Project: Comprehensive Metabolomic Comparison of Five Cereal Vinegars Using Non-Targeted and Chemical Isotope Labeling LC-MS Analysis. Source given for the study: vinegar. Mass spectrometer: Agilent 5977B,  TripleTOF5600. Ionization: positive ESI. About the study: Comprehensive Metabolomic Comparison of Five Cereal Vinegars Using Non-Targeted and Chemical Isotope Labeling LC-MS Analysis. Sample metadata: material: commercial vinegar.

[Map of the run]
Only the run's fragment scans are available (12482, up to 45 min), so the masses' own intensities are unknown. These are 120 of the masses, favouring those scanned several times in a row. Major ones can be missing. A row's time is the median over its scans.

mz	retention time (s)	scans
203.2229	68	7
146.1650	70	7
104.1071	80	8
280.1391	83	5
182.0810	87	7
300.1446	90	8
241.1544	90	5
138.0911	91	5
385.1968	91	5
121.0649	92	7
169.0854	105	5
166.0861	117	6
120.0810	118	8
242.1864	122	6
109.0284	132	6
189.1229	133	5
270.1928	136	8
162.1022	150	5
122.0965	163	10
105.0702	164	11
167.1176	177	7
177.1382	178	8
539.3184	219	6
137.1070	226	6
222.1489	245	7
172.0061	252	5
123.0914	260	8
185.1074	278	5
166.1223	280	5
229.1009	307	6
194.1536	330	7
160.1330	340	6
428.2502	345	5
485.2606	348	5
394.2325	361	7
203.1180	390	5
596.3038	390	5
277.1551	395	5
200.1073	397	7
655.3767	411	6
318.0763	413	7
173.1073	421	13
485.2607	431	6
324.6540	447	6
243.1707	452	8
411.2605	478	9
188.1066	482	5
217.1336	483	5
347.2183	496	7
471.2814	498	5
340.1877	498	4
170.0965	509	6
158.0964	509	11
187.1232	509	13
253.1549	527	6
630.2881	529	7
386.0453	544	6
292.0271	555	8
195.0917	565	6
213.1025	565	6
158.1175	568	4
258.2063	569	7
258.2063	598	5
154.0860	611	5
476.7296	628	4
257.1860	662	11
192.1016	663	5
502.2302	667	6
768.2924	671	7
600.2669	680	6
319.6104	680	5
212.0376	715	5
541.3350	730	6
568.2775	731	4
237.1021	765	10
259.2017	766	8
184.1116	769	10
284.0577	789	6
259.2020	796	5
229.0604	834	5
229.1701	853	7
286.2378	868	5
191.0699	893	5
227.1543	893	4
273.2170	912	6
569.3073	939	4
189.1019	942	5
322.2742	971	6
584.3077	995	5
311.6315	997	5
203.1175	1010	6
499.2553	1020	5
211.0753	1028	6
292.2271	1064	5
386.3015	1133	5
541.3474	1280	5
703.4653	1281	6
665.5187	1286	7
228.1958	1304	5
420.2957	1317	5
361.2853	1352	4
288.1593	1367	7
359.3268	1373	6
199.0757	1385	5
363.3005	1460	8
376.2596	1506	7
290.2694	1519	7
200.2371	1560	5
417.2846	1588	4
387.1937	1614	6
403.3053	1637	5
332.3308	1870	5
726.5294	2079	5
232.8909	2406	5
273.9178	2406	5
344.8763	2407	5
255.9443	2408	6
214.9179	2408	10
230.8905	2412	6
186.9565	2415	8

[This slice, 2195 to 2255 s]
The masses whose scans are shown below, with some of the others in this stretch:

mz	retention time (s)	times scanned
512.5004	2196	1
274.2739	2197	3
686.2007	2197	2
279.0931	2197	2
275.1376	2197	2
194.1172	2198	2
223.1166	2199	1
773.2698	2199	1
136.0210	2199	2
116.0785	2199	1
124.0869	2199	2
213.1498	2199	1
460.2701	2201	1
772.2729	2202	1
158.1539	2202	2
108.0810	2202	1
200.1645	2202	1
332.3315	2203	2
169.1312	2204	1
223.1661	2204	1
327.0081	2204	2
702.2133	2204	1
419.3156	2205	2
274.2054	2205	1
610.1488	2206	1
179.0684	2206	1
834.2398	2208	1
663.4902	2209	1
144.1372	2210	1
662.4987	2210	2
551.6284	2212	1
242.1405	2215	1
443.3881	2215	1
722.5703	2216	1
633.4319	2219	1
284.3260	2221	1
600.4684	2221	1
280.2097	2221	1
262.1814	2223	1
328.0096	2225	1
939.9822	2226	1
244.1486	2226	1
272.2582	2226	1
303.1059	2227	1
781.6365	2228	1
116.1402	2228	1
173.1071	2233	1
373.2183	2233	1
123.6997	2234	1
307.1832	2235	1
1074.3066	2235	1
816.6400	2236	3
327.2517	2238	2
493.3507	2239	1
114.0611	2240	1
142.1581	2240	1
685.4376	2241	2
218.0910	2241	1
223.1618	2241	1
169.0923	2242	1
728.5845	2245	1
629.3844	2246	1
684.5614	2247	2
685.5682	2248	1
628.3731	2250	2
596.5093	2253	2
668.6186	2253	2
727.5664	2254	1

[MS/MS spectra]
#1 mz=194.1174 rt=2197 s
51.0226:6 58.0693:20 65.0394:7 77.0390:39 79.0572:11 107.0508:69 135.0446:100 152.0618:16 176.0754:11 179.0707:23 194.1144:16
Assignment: Ion formula C11H16NO2+; adduct and structure open. This scan alone may not settle the call.

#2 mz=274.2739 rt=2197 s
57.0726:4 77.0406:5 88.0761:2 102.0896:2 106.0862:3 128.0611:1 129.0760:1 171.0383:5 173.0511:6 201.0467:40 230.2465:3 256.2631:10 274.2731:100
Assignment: Ion formula C16H36NO2+; adduct and structure open.

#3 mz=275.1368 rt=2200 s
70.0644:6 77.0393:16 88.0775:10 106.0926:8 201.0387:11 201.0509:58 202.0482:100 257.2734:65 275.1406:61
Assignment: Small ions: 77.0393 C6H5+, 70.0644 C4H8N+.

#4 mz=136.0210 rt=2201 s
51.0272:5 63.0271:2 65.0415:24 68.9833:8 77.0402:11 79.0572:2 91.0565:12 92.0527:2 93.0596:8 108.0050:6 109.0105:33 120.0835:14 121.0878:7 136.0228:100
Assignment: Ion formula C7H6NS+; adduct and structure open.

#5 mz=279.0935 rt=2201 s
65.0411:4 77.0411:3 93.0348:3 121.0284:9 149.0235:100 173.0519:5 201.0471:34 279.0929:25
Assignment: Ion formula C18H16OP+; adduct and structure open. Much of the strong signal is not assigned to this ion.

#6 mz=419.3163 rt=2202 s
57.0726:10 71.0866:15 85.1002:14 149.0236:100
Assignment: C26H43O4+; most likely C26H42O4 as [M+H]+. No structure assigned. Confidence 0.99. Likely class: Benzene and substituted derivatives.

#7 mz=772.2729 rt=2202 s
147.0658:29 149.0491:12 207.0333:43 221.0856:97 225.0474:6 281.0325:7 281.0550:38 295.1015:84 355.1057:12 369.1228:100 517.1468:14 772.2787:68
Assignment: Reads as siloxane background ion. Confidence 0.95.

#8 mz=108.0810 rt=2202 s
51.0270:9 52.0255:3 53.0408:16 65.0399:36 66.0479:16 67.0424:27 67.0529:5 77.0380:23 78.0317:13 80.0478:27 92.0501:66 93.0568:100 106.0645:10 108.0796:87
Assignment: C7H10N+; most likely C7H9N as [M+H]+. No structure assigned. Confidence 0.92. Likely class: Pyridines and derivatives.

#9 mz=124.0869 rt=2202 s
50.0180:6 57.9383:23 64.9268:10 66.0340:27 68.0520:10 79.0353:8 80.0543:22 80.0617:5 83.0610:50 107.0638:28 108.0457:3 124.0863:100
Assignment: Best ion formula, uncertain: C6H10N3+. This spectrum alone may not be enough to confirm it.

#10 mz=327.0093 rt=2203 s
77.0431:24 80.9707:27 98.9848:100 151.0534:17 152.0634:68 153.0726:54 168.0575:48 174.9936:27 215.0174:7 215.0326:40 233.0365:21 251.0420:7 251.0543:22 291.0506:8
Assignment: Best ion formula, uncertain: C9H19Cl3O4P+. This scan alone may not settle the call.

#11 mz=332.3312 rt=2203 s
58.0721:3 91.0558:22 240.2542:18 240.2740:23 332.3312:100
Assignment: Ion formula C23H42N+; adduct and structure open. This scan alone may not settle the call.

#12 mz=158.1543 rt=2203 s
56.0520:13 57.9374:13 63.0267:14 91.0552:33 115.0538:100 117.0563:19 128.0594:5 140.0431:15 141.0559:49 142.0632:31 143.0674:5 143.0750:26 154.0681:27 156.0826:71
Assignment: Unknown.

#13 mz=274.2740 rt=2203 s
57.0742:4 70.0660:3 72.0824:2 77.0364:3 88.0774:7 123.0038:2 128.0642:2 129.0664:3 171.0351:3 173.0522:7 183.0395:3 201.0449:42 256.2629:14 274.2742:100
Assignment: Ion formula C16H36NO2+; adduct and structure open.

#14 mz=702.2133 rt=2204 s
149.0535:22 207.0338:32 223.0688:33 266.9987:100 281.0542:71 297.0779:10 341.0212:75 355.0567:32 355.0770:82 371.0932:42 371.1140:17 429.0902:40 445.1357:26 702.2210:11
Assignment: Reads as siloxane background ion. Confidence 0.95.

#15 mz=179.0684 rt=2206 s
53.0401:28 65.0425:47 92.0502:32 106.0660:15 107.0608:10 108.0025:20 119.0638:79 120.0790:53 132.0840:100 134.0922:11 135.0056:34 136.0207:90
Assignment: Small ions: 106.0660 C7H8N+.

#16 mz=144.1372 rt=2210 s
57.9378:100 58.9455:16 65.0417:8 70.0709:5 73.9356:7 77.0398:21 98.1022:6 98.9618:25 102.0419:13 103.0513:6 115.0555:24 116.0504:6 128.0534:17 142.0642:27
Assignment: Best ion formula, uncertain: C8H18NO+. Much of the strong signal is not assigned to this ion.

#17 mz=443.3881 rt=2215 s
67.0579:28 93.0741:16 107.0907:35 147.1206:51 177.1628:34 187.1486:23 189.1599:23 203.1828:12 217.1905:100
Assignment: Best ion formula, uncertain: C30H51O2+.

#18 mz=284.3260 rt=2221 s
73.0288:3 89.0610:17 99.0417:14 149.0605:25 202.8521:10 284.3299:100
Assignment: Small ions: 73.0288 C3H5O2+.

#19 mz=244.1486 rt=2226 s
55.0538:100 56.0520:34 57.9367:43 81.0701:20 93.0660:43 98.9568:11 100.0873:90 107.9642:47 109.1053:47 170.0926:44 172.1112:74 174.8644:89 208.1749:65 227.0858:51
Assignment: Small ions: 81.0701 C6H9+, 55.0538 C4H7+.

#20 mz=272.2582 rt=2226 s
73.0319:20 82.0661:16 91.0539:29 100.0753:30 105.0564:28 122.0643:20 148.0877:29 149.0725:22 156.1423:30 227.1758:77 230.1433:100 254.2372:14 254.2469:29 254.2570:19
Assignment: C16H34NO2+; most likely C16H33NO2 as [M+H]+. No structure assigned.

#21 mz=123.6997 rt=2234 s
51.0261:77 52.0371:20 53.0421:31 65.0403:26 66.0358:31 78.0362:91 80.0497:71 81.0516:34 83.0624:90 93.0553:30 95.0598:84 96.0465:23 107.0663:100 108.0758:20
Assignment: Unassigned.

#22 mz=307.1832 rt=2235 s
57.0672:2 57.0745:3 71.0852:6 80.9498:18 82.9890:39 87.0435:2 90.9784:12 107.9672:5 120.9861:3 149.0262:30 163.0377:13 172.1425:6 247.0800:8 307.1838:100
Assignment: Small ions: 87.0435 C4H7O2+, 71.0852 C5H11+.

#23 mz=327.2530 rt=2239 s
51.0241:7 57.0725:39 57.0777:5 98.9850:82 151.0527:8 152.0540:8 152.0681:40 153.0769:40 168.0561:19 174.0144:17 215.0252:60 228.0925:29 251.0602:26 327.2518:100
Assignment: Best ion formula, uncertain: C19H35O4+. This spectrum alone may not be enough to confirm it. Much of the strong signal is not assigned to this ion.

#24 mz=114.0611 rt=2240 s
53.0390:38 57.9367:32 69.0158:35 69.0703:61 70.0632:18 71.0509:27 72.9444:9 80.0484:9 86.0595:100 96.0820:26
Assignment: Unassigned.

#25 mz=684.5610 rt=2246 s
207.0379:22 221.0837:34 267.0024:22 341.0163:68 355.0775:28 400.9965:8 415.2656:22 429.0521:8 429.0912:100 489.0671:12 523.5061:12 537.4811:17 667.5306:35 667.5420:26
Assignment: Reads as siloxane background ion. This scan alone may not settle the call. Confidence 0.93.

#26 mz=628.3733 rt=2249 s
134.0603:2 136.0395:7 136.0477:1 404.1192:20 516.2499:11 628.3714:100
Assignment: Best structure, with high confidence: Bemotrizinol, CCCCC(CC)COc1ccc(-c2nc(-c3ccc(OC)cc3)nc(-c3ccc(OCC(CC)CCCC)cc3O)n2)c(O)c1 (C38H49N3O5, [M+H]+).

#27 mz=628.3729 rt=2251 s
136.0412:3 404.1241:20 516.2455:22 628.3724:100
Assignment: Best ion formula, uncertain: C38H50N3O5+. This scan alone may not settle the call.

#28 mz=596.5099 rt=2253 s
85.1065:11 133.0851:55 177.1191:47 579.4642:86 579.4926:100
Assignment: Best ion formula, uncertain: C32H70NO8+.

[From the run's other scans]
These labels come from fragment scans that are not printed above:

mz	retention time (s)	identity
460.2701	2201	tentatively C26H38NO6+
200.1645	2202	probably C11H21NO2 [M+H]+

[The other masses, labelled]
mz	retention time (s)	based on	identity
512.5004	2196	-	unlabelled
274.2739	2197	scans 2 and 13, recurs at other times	probably C16H36NO2+ (perhaps background, or a peak's tail)
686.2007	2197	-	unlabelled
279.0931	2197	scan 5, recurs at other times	probably C18H16OP+ (the spectrum may be mixed) (perhaps background, or a peak's tail)
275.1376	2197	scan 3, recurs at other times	unlabelled (perhaps background, or a peak's tail)
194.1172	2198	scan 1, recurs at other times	probably C11H16NO2+ (perhaps background, or a peak's tail)
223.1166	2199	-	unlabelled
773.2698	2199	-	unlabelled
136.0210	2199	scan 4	probably C7H6NS+
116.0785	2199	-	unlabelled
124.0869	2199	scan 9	tentatively C6H10N3+
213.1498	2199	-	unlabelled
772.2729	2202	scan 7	probably a siloxane background ion
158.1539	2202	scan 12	unlabelled
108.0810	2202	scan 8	probably C7H9N [M+H]+
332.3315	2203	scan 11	probably C23H42N+
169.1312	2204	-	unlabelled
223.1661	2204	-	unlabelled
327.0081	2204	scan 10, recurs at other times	tentatively C9H19Cl3O4P+ (perhaps background, or a peak's tail)
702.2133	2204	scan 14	probably a siloxane background ion
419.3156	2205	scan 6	probably C26H42O4 [M+H]+
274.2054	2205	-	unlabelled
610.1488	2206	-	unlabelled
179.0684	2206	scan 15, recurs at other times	unlabelled (perhaps background, or a peak's tail)
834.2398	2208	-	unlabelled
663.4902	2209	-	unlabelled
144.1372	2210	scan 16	tentatively C8H18NO+ (the spectrum may be mixed)
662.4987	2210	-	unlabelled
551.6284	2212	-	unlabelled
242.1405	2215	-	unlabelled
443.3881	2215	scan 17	tentatively C30H51O2+
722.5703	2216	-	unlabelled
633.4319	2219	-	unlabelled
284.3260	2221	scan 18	unlabelled
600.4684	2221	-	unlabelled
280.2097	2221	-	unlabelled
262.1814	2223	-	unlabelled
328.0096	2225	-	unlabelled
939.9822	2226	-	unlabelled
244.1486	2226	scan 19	unlabelled
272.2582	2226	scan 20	probably C16H33NO2 [M+H]+
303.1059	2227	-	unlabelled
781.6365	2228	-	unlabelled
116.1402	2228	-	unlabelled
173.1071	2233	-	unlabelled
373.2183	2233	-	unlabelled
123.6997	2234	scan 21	unlabelled
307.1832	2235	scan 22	unlabelled
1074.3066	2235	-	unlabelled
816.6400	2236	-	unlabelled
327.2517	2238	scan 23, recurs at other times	tentatively C19H35O4+ (the spectrum may be mixed) (perhaps background, or a peak's tail)
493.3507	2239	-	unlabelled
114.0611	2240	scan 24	unlabelled
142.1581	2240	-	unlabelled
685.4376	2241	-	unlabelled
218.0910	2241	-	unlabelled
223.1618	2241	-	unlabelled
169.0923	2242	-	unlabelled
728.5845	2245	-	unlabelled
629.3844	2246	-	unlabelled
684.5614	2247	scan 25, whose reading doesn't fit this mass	unlabelled
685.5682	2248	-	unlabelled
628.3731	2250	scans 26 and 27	likely Bemotrizinol, C38H49N3O5 [M+H]+, usually a lab contaminant
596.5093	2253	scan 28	tentatively C32H70NO8+
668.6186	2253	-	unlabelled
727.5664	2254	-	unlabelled